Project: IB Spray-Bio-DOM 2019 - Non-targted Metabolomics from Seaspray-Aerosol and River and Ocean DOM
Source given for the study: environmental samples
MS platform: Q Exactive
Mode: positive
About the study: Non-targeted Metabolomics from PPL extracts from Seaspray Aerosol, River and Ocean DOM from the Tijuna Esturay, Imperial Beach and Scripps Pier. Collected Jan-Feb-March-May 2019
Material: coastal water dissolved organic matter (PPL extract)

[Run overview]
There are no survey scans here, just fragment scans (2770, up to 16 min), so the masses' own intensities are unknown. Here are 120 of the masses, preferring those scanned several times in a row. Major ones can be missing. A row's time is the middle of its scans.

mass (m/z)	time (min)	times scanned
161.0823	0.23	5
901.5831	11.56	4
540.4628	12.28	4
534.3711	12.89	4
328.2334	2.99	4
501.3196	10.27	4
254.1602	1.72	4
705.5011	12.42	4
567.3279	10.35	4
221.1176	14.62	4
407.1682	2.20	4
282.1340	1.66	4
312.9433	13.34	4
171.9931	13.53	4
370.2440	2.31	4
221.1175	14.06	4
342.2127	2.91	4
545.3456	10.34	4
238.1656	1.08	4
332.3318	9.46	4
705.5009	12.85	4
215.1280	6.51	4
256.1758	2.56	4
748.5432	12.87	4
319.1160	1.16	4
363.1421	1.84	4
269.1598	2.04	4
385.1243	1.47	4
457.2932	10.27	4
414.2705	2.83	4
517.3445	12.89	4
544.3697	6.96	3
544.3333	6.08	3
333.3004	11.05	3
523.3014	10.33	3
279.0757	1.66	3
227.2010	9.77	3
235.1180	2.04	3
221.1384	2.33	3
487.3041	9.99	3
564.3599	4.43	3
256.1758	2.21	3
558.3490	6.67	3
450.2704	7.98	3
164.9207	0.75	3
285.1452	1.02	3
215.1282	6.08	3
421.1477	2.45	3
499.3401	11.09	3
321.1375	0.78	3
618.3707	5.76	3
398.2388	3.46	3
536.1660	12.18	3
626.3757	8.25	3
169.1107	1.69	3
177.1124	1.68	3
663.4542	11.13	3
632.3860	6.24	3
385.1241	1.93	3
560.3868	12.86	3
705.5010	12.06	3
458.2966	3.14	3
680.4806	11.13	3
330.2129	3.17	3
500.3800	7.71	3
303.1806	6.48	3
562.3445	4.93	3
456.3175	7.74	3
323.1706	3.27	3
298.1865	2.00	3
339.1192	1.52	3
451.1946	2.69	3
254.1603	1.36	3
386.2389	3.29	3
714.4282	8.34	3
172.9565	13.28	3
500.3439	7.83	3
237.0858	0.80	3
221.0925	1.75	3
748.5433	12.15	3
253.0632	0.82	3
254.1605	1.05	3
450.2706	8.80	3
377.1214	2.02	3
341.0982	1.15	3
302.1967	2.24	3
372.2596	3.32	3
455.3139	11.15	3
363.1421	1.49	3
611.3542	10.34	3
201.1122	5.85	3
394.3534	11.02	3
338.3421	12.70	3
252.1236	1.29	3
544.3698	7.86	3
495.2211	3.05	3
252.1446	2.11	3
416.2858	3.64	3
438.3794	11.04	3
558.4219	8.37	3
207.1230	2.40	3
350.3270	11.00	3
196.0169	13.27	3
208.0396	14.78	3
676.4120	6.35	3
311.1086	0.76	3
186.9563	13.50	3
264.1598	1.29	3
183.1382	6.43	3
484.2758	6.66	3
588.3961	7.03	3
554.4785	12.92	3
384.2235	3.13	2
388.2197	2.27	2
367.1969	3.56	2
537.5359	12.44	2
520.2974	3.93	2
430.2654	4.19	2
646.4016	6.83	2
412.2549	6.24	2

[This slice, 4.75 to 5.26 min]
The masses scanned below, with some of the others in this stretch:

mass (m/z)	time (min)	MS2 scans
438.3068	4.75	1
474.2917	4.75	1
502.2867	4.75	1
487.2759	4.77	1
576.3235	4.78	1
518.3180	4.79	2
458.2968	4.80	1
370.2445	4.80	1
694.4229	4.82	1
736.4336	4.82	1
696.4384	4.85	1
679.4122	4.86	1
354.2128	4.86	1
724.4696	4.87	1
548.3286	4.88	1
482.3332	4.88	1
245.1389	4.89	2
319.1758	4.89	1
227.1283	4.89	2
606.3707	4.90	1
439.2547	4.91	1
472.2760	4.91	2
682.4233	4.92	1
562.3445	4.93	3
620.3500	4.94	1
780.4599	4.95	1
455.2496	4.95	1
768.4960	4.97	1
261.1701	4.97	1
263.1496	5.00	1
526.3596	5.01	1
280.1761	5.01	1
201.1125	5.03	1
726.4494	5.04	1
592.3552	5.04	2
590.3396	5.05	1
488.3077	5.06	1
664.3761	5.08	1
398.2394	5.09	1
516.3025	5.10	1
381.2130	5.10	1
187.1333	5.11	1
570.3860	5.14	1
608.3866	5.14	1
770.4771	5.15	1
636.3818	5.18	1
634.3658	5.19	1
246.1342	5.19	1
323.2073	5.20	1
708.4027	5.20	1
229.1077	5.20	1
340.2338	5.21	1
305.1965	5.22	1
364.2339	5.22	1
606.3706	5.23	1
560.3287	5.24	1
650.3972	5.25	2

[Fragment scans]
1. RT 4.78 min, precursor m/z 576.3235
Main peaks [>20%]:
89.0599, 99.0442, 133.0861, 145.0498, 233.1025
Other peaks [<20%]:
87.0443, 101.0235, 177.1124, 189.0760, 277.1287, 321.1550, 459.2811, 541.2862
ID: Ion C24H50NO14+, likely [M+NH4]+ of C24H46O14; structure open. (p = 0.99).
Annotated peaks: 541.2862: C24H45O13+ (loss of H2O + NH3) | 459.2811: C20H43O11+ | 277.1287: C12H21O7+ | 233.1025: C10H17O6+ | 189.0760: C8H13O5+ | 145.0498: C6H9O4+ | 101.0235: C4H5O3+ | 99.0442: C5H7O2+ | 89.0599: C4H9O2+ | 87.0443: C4H7O2+
Structure candidates for C24H46O14 [M+NH4]+, most likely first: 16% O=C(O)CCC(=O)OCCOCCOCCOCCOCCOCCOCCOCCOCCOCCO (in silico) | 84% none of these

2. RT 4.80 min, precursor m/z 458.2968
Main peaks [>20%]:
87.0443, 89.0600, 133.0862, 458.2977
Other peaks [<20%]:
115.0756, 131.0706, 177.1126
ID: Ion C20H44NO10+, likely [M+NH4]+ of C20H40O10; structure open. (p = 0.92). Class: Organooxygen compounds.
Annotated peaks: 458.2977: precursor | 131.0706: C6H11O3+ | 115.0756: C6H11O2+ | 89.0600: C4H9O2+ | 87.0443: C4H7O2+
Structure candidates, most likely first: 15% 1,4,7,10,13,16,19,22,25,28-decaoxacyclotriacontane, C1COCCOCCOCCOCCOCCOCCOCCOCCOCCO1 as [M+NH4]+ | 11% NCCOCCOCCOCCOCCOCCOCCOCCOCCOCCO as [M+H]+ | 8% C=COCCOCCOCCOCCOCCOCCOCCOCCOCCO as [M+NH4]+ (in silico) | 66% none of these

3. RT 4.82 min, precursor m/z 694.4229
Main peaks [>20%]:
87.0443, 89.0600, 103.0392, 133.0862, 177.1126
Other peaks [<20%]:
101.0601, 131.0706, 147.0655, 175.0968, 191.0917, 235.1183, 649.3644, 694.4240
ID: Ion C30H64NO16+, likely [M+NH4]+ of C30H60O16; structure open. (p = 0.78).
Annotated peaks: 694.4240: precursor | 649.3644: C28H57O16+ (loss of C2H7N) | 235.1183: C10H19O6+ | 191.0917: C8H15O5+ | 175.0968: C8H15O4+ | 147.0655: C6H11O4+ | 131.0706: C6H11O3+ | 103.0392: C4H7O3+ | 101.0601: C5H9O2+ | 89.0600: C4H9O2+ | 87.0443: C4H7O2+

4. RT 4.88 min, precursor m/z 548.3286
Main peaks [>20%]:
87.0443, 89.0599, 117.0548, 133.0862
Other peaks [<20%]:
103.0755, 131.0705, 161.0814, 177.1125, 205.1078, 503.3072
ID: Ion C23H50NO13+, likely [M+NH4]+ of C23H46O13; structure open. (p = 0.98). Class: Carboxylic acids and derivatives.
Annotated peaks: 503.3072: C22H47O12+ (loss of CH3NO) | 205.1078: C9H17O5+ | 161.0814: C7H13O4+ | 131.0705: C6H11O3+ | 117.0548: C5H9O3+ | 103.0755: C5H11O2+ | 89.0599: C4H9O2+ | 87.0443: C4H7O2+
Structure candidates for C23H46O13 [M+NH4]+, most likely first: 20% O=C(O)CCOCCOCCOCCOCCOCCOCCOCCOCCOCCOCCO | 12% COC(=O)COCCOCCOCCOCCOCCOCCOCCOCCOCCOCCO | 11% O=COCCOCCOCCOCCOCCOCCOCCOCCOCCOCCOCCO (in silico) | 57% none of these

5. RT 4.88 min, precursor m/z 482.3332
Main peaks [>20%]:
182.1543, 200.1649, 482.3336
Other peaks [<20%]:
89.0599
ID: Ion formula C23H48NO9+; adduct and structure open. (p = 0.91).
Annotated peaks: 482.3336: precursor | 200.1649: C11H22NO2+ | 182.1543: C11H20NO+ | 89.0599: C4H9O2+

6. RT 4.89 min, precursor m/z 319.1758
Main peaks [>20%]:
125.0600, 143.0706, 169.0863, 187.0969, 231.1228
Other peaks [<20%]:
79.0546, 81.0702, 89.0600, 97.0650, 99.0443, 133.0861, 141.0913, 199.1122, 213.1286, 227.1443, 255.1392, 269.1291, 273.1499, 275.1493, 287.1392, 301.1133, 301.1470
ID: Ion C15H27O7+, likely [M+H]+ of C15H26O7; structure open. (p = 0.83).
Annotated peaks: 275.1493: C13H23O6+ (loss of C2H4O) | 231.1228: C11H19O5+ (loss of C4H8O2) | 199.1122: C14H15O+ | 187.0969: C9H15O4+ | 169.0863: C9H13O3+ | 143.0706: C7H11O3+ | 141.0913: C8H13O2+ | 125.0600: C7H9O2+ | 99.0443: C5H7O2+ | 97.0650: C6H9O+ | 89.0600: C4H9O2+ | 81.0702: C6H9+ | 79.0546: C6H7+
Structure candidates for C15H26O7 [M+H]+, most likely first: 39% 1,4,7,10,13-pentaoxacycloicosane-14,20-dione, O=C1CCCCCC(=O)OCCOCCOCCOCCO1 | 61% none of these

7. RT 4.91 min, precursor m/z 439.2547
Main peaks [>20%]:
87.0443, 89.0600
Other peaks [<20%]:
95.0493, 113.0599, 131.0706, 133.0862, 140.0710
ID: Ion C20H39O10+, likely [M+H]+ of C20H38O10; structure open. (p = 0.83).
Annotated peaks: 131.0706: C6H11O3+ | 113.0599: C6H9O2+ | 95.0493: C6H7O+ | 89.0600: C4H9O2+ | 87.0443: C4H7O2+
Structure candidates for C20H38O10 [M+H]+, most likely first: 8% C=C(C)C(=O)OCCOCCOCCOCCOCCOCCOCCOCCO | 6% C=COCCOCCOCCOCCOCCOCCOCCOCCOC(C)=O | 4% CC(=O)OCCOCCOCCOCCOCCOCCOCC1COC(C)(C)O1 (in silico) | 82% none of these

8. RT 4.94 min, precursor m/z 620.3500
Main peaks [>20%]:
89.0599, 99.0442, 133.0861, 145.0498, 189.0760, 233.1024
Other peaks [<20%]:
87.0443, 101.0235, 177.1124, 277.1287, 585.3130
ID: Ion C26H54NO15+, likely [M+NH4]+ of C26H50O15; structure open. (p = 0.99).
Annotated peaks: 585.3130: C26H49O14+ (loss of H2O + NH3) | 277.1287: C12H21O7+ | 233.1024: C10H17O6+ | 189.0760: C8H13O5+ | 145.0498: C6H9O4+ | 101.0235: C4H5O3+ | 99.0442: C5H7O2+ | 89.0599: C4H9O2+ | 87.0443: C4H7O2+
Structure candidates for C26H50O15 [M+NH4]+, most likely first: 13% O=C(O)CCC(=O)OCCOCCOCCOCCOCCOCCOCCOCCOCCOCCOCCO (in silico) | 87% none of these

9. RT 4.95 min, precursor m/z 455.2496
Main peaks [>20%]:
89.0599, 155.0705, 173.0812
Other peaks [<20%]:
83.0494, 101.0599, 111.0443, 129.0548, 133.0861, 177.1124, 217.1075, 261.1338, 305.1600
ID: Ion C20H39O11+, likely [M+H]+ of C20H38O11; structure open. (p = 0.98).
Annotated peaks: 305.1600: C14H25O7+ | 261.1338: C12H21O6+ | 217.1075: C10H17O5+ | 173.0812: C8H13O4+ | 155.0705: C8H11O3+ | 129.0548: C6H9O3+ | 111.0443: C6H7O2+ | 101.0599: C5H9O2+ | 89.0599: C4H9O2+ | 83.0494: C5H7O+
Structure candidates for C20H38O11 [M+H]+, most likely first: 43% O=C(O)CCCCC(=O)OCCOCCOCCOCCOCCOCCOCCO | 57% none of these

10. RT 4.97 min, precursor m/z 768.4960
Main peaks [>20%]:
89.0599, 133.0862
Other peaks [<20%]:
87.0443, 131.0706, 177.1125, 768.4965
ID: Ion C34H74NO17+, likely [M+NH4]+ of C34H70O17; structure open. (p = 0.91). Class: Organooxygen compounds.
Annotated peaks: 768.4965: precursor | 131.0706: C6H11O3+ | 89.0599: C4H9O2+ | 87.0443: C4H7O2+
Structure candidates for C34H70O17 [M+NH4]+, most likely first: 7% CCC(CO)(COCCOCCOCCOCCOCCOCCOCCO)COCCOCCOCCOCCOCCOCCOCCO (in silico) | 4% CCC(COCCOCCOCCOCCO)(COCCOCCOCCOCCOCCO)COCCOCCOCCOCCOCCO (in silico) | 89% none of these

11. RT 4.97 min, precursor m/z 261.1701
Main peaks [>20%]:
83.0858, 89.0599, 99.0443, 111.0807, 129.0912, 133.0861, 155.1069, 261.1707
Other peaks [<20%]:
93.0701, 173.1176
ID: Ion formula C13H25O5+; adduct and structure open. (p = 0.98).
Annotated peaks: 261.1707: precursor | 173.1176: C9H17O3+ (loss of C4H8O2) | 155.1069: C9H15O2+ | 129.0912: C7H13O2+ | 111.0807: C7H11O+ | 99.0443: C5H7O2+ | 93.0701: C7H9+ | 89.0599: C4H9O2+ | 83.0858: C6H11+

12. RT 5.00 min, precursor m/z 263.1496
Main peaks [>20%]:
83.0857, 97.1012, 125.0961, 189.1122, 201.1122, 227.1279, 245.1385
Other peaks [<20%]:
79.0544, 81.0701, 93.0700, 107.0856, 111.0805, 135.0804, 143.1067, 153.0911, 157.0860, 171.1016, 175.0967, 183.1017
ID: [M+H]+ of C12H22O6; a weak lead is bis(2-hydroxyethyl) octanedioate, O=C(CCCCCCC(=O)OCCO)OCCO or something close to it. (p = 0.51).
Annotated peaks: 245.1385: C12H21O5+ (loss of H2O) | 227.1279: C12H19O4+ (loss of 2 H2O) | 201.1122: C10H17O4+ (loss of C2H6O2) | 189.1122: C9H17O4+ (loss of C3H6O2) | 183.1017: C10H15O3+ | 175.0967: C8H15O4+ (loss of C4H8O2) | 171.1016: C9H15O3+ (loss of C3H8O3) | 157.0860: C8H13O3+ | 153.0911: C9H13O2+ | 143.1067: C8H15O2+ | 135.0804: C9H11O+ | 125.0961: C8H13O+ | 111.0805: C7H11O+ | 107.0856: C8H11+ | 97.1012: C7H13+ | 93.0700: C7H9+ | 83.0857: C6H11+ | 81.0701: C6H9+ | 79.0544: C6H7+
Structure candidates for C12H22O6 [M+H]+, most likely first: 27% bis(2-hydroxyethyl) octanedioate, O=C(CCCCCCC(=O)OCCO)OCCO | 73% none of these

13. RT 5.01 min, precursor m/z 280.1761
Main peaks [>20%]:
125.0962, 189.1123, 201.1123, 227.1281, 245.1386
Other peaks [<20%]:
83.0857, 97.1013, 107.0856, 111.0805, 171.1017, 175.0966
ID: Appears at about the same time as scan 12, and the two masses fit one molecule, C12H22O6, as [M+H]+ there and [M+NH4]+ here. [M+NH4]+ of C12H22O6. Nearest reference: MG 9:1;O2; the fit is partial. Belongs to monoacylglycerol.
Annotated peaks: 245.1386: C12H21O5+ (loss of H2O + NH3) | 227.1281: C12H19O4+ (loss of 2 H2O + NH3) | 171.1017: C9H15O3+ | 125.0962: C8H13O+ | 107.0856: C8H11+

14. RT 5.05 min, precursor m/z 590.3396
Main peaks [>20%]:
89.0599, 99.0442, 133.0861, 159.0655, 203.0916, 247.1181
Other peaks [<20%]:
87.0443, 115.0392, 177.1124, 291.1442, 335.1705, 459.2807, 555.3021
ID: Ion C25H52NO14+, likely [M+NH4]+ of C25H48O14; structure open. (p = 0.82). Class: Carboxylic acids and derivatives. A better scan would help confirm this.
Annotated peaks: 555.3021: C25H47O13+ (loss of H2O + NH3) | 459.2807: C20H43O11+ | 291.1442: C13H23O7+ | 247.1181: C11H19O6+ | 203.0916: C9H15O5+ | 159.0655: C7H11O4+ | 115.0392: C5H7O3+ | 99.0442: C5H7O2+ | 89.0599: C4H9O2+ | 87.0443: C4H7O2+
Structure candidates for C25H48O14 [M+NH4]+, most likely first: 21% COC(=O)CCOCCOCCOCCOCCOCCOCCOCCOCCOCCOCC(=O)OC | 7% CCOC(=O)COCCOCCOCCOCCOCCOCCOCCOCCOCCOCC(=O)OC (in silico) | 7% COC(=O)COCCOCCOCCOCCOCCOCCOCCOCCOCCOCCOC(C)=O | 4% COC(=O)CCOCCOCCOCCOCCOCCOCCOCCOCCOCCOCCC(=O)O | 61% none of these

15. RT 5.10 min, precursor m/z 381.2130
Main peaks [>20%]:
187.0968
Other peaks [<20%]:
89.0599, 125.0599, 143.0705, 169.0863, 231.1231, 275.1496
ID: Ion formula C17H33O9+; adduct and structure open. This ion alone may not settle the call. (p = 0.94).
Annotated peaks: 275.1496: C13H23O6+ | 231.1231: C11H19O5+ | 187.0968: C9H15O4+ | 169.0863: C9H13O3+ | 143.0705: C7H11O3+ | 125.0599: C7H9O2+ | 89.0599: C4H9O2+

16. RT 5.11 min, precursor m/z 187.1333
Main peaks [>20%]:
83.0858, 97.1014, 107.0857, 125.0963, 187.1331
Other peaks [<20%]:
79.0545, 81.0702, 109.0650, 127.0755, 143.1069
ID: Ion formula C10H19O3+; adduct and structure open. (p = 0.98).
Annotated peaks: 187.1331: precursor | 143.1069: C8H15O2+ (loss of C2H4O) | 127.0755: C7H11O2+ (loss of C3H8O) | 125.0963: C8H13O+ (loss of C2H6O2) | 109.0650: C7H9O+ | 107.0857: C8H11+ | 97.1014: C7H13+ (loss of C3H6O3) | 83.0858: C6H11+ | 81.0702: C6H9+ | 79.0545: C6H7+

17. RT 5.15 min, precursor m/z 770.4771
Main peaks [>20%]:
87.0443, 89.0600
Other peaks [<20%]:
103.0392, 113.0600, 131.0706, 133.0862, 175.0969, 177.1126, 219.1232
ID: Tentative composition C33H72NO18+. (p = 0.62).
Annotated peaks: 219.1232: C10H19O5+ | 175.0969: C8H15O4+ | 131.0706: C6H11O3+ | 113.0600: C6H9O2+ | 103.0392: C4H7O3+ | 89.0600: C4H9O2+ | 87.0443: C4H7O2+

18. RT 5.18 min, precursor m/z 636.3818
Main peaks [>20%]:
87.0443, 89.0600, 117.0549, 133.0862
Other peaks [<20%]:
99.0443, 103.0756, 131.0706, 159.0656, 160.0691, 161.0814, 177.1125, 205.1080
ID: Ion C27H58NO15+, likely [M+NH4]+ of C27H54O15; structure open. (p = 0.96). Class: Carboxylic acids and derivatives.
Annotated peaks: 205.1080: C9H17O5+ | 161.0814: C7H13O4+ | 159.0656: C7H11O4+ | 131.0706: C6H11O3+ | 117.0549: C5H9O3+ | 103.0756: C5H11O2+ | 99.0443: C5H7O2+ | 89.0600: C4H9O2+ | 87.0443: C4H7O2+
Structure candidates for C27H54O15 [M+NH4]+, most likely first: 18% O=C(O)CCOCCOCCOCCOCCOCCOCCOCCOCCOCCOCCOCCOCCO | 13% COC(=O)COCCOCCOCCOCCOCCOCCOCCOCCOCCOCCOCCOCCO | 5% O=COCCOCCOCCOCCOCCOCCOCCOCCOCCOCCOCCOCCOCCO (in silico) | 64% none of these

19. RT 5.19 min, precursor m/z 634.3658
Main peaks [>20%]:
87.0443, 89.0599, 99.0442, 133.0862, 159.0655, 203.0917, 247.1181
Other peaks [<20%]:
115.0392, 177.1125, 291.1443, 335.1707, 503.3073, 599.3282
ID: Ion C27H56NO15+, likely [M+NH4]+ of C27H52O15; structure open. (p = 0.98).
Annotated peaks: 599.3282: C27H51O14+ (loss of H2O + NH3) | 503.3073: C22H47O12+ | 335.1707: C15H27O8+ | 291.1443: C13H23O7+ | 247.1181: C11H19O6+ | 203.0917: C9H15O5+ | 159.0655: C7H11O4+ | 115.0392: C5H7O3+ | 99.0442: C5H7O2+ | 89.0599: C4H9O2+ | 87.0443: C4H7O2+
Structure candidates for C27H52O15 [M+NH4]+, most likely first: 16% O=C(O)CCCC(=O)OCCOCCOCCOCCOCCOCCOCCOCCOCCOCCOCCO (in silico) | 84% none of these

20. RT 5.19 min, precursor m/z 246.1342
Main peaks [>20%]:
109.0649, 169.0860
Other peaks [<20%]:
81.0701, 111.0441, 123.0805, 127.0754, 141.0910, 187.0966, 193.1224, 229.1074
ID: Ion C11H20NO5+, likely [M+NH4]+ of C11H16O5; structure open. (p = 0.99).
Annotated peaks: 229.1074: C11H17O5+ (loss of NH3) | 187.0966: C9H15O4+ (loss of C2H5NO) | 169.0860: C9H13O3+ (loss of C2H7NO2) | 141.0910: C8H13O2+ | 127.0754: C7H11O2+ | 123.0805: C8H11O+ | 111.0441: C6H7O2+ | 109.0649: C7H9O+ | 81.0701: C6H9+

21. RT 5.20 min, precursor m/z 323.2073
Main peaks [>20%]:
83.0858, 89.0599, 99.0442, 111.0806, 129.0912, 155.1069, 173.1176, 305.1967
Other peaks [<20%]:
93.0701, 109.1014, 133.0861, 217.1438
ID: Ion C15H31O7+, likely [M+H]+ of C15H30O7; structure open. (p = 0.96).
Annotated peaks: 305.1967: C15H29O6+ (loss of H2O) | 217.1438: C11H21O4+ | 173.1176: C9H17O3+ | 155.1069: C9H15O2+ | 129.0912: C7H13O2+ | 111.0806: C7H11O+ | 109.1014: C8H13+ | 99.0442: C5H7O2+ | 93.0701: C7H9+ | 89.0599: C4H9O2+ | 83.0858: C6H11+

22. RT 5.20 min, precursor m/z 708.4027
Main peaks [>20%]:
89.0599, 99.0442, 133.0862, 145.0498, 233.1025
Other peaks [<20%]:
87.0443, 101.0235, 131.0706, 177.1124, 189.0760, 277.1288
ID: Ion C30H62NO17+, likely [M+NH4]+ of C30H58O17; structure open. (p = 0.98). Class: Carboxylic acids and derivatives.
Annotated peaks: 277.1288: C12H21O7+ | 233.1025: C10H17O6+ | 189.0760: C8H13O5+ | 145.0498: C6H9O4+ | 131.0706: C6H11O3+ | 101.0235: C4H5O3+ | 99.0442: C5H7O2+ | 89.0599: C4H9O2+ | 87.0443: C4H7O2+
Structure candidates for C30H58O17 [M+NH4]+, most likely first: 11% O=C(O)CCC(=O)OCCOCCOCCOCCOCCOCCOCCOCCOCCOCCOCCOCCOCCO (in silico) | 89% none of these

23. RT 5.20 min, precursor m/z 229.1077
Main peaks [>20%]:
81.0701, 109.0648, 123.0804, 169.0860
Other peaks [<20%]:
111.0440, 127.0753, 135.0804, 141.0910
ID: Elutes with scan 20, and the two masses fit one molecule, C11H16O5, as [M+NH4]+ there and [M+H]+ here. So this ion is probably C11H17O5+.
Annotated peaks: 169.0860: C9H13O3+ (loss of C2H4O2) | 141.0910: C8H13O2+ (loss of C3H4O3) | 135.0804: C9H11O+ (loss of C2H6O4) | 127.0753: C7H11O2+ | 123.0804: C8H11O+ | 111.0440: C6H7O2+ | 109.0648: C7H9O+ | 81.0701: C6H9+

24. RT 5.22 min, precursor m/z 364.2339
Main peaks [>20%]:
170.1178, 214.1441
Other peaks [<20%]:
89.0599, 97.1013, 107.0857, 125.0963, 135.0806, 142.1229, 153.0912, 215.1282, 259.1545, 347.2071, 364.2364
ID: Ion formula C17H34NO7+; adduct and structure open. (p = 1.00).
Annotated peaks: 364.2364: precursor | 347.2071: C17H31O7+ (loss of NH3) | 259.1545: C13H23O5+ | 215.1282: C11H19O4+ | 214.1441: C11H20NO3+ | 170.1178: C9H16NO2+ | 153.0912: C9H13O2+ | 142.1229: C8H16NO+ | 135.0806: C9H11O+ | 125.0963: C8H13O+ | 107.0857: C8H11+ | 97.1013: C7H13+ | 89.0599: C4H9O2+

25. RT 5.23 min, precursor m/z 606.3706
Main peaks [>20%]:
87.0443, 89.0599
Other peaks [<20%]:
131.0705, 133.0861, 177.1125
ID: Ion C26H56NO14+, likely [M+NH4]+ of C26H52O14; structure open. (p = 1.00). Class: Carboxylic acids and derivatives.
Annotated peaks: 131.0705: C6H11O3+ | 89.0599: C4H9O2+ | 87.0443: C4H7O2+
Structure candidates for C26H52O14 [M+NH4]+, most likely first: 23% CC(=O)OCCOCCOCCOCCOCCOCCOCCOCCOCCOCCOCCOCCO (in silico) | 77% none of these

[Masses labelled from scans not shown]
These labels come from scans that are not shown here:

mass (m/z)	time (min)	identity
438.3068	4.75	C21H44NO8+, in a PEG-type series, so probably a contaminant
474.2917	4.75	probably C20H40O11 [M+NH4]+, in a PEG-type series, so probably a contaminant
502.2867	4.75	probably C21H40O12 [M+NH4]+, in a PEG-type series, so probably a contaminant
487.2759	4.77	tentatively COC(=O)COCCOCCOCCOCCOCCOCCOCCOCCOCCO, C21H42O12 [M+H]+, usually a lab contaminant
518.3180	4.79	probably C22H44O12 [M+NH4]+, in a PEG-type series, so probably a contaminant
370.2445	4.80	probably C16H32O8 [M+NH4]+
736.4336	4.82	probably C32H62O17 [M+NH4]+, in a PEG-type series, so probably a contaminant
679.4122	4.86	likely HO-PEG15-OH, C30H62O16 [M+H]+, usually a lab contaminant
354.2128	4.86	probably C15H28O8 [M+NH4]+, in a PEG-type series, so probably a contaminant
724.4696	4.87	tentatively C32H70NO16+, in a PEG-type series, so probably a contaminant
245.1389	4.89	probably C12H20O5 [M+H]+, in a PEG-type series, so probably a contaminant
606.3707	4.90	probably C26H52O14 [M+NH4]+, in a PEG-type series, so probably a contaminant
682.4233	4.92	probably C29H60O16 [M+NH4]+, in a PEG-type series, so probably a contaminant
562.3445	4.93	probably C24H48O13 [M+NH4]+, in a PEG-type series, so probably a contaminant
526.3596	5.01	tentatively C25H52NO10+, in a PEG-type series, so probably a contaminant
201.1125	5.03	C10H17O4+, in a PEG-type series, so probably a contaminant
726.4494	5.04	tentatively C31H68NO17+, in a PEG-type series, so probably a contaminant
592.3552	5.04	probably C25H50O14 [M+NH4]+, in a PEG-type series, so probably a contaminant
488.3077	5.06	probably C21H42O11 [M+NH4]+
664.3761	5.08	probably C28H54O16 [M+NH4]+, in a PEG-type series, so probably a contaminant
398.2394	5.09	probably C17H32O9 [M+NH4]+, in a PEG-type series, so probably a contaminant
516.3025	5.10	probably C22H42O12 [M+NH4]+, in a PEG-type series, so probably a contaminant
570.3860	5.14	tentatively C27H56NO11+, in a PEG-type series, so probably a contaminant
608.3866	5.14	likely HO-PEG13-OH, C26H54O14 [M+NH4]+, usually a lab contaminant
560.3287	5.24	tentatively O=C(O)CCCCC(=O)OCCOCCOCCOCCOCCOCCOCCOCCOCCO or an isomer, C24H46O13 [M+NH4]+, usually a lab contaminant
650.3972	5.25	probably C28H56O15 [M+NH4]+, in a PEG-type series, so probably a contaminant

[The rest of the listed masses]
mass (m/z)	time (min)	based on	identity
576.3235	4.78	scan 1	probably C24H46O14 [M+NH4]+, in a PEG-type series, so probably a contaminant
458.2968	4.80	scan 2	probably C20H40O10 [M+NH4]+, in a PEG-type series, so probably a contaminant
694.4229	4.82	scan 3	probably C30H60O16 [M+NH4]+, in a PEG-type series, so probably a contaminant
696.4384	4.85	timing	probably [M+NH4]+ of the molecule that gives 679.4122 (likely HO-PEG15-OH), usually a lab contaminant
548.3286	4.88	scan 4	probably C23H46O13 [M+NH4]+, in a PEG-type series, so probably a contaminant
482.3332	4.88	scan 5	C23H48NO9+, in a PEG-type series, so probably a contaminant
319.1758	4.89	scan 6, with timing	probably [M+H-H2O]+ of the molecule that gives 354.2128 (C15H28O8), in a PEG-type series, so probably a contaminant
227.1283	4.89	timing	probably [M+H-H2O]+ of the molecule that gives 245.1389 (C12H20O5), in a PEG-type series, so probably a contaminant
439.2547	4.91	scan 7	probably C20H38O10 [M+H]+
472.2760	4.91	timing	probably [M+NH4]+ of the molecule that gives 455.2496 (C20H38O11), in a PEG-type series, so probably a contaminant
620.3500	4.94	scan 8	probably C26H50O15 [M+NH4]+, in a PEG-type series, so probably a contaminant
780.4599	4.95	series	probably an ethoxylated polymer, in a series 44.026 Da apart in neutral mass
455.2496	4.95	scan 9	probably C20H38O11 [M+H]+, in a PEG-type series, so probably a contaminant
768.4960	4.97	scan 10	probably C34H70O17 [M+NH4]+, in a PEG-type series, so probably a contaminant
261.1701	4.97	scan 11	C13H25O5+
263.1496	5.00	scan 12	tentatively bis(2-hydroxyethyl) octanedioate or an isomer, C12H22O6 [M+H]+, usually a lab contaminant
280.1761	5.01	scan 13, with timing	probably [M+NH4]+ of the molecule that gives 263.1496 (tentatively bis(2-hydroxyethyl) octanedioate or an isomer), usually a lab contaminant
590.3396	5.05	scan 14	probably C25H48O14 [M+NH4]+, in a PEG-type series, so probably a contaminant
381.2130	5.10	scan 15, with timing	probably [M+H]+ of the molecule that gives 398.2394 (C17H32O9), in a PEG-type series, so probably a contaminant
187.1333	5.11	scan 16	C10H19O3+, in a PEG-type series, so probably a contaminant
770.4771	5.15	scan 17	tentatively C33H72NO18+, in a PEG-type series, so probably a contaminant
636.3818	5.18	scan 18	probably C27H54O15 [M+NH4]+, in a PEG-type series, so probably a contaminant
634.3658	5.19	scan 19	probably C27H52O15 [M+NH4]+, in a PEG-type series, so probably a contaminant
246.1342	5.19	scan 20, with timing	probably [M+NH4]+ of the molecule that gives 229.1077 (C11H16O5)
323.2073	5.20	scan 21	probably C15H30O7 [M+H]+, in a PEG-type series, so probably a contaminant
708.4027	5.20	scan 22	probably C30H58O17 [M+NH4]+, in a PEG-type series, so probably a contaminant
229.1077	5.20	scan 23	probably C11H16O5 [M+H]+
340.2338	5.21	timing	probably [M+NH4]+ of the molecule that gives 323.2073 (C15H30O7), in a PEG-type series, so probably a contaminant
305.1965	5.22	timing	probably [M+H-H2O]+ of the molecule that gives 323.2073 (C15H30O7), in a PEG-type series, so probably a contaminant
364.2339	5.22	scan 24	C17H34NO7+, in a PEG-type series, so probably a contaminant
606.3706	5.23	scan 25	probably C26H52O14 [M+NH4]+, in a PEG-type series, so probably a contaminant

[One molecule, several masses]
- At 4.86 min, 2 masses probably come from one molecule, likely HO-PEG15-OH (C30H62O16), usually a lab contaminant: 679.4122 [M+H]+ and 696.4384 [M+NH4]+.
- At 4.86 min, 2 masses probably come from one molecule, C15H28O8, in a PEG-type series, so probably a contaminant: 354.2128 [M+NH4]+ and 319.1758 [M+H-H2O]+.
- At 4.89 min, 2 masses probably come from one molecule, C12H20O5, in a PEG-type series, so probably a contaminant: 245.1389 [M+H]+ and 227.1283 [M+H-H2O]+.
- At 4.95 min, 2 masses probably come from one molecule, C20H38O11, in a PEG-type series, so probably a contaminant: 455.2496 [M+H]+ and 472.2760 [M+NH4]+.
- At 5.00 min, 2 masses probably come from one molecule, tentatively bis(2-hydroxyethyl) octanedioate or an isomer (C12H22O6), usually a lab contaminant: 263.1496 [M+H]+ and 280.1761 [M+NH4]+.
- At 5.09 min, 2 masses probably come from one molecule, C17H32O9, in a PEG-type series, so probably a contaminant: 398.2394 [M+NH4]+ and 381.2130 [M+H]+.
- At 5.20 min, 3 masses probably come from one molecule, C15H30O7, in a PEG-type series, so probably a contaminant: 323.2073 [M+H]+, 340.2338 [M+NH4]+ and 305.1965 [M+H-H2O]+.
- At 5.20 min, 2 masses probably come from one molecule, C11H16O5: 229.1077 [M+H]+ and 246.1342 [M+NH4]+.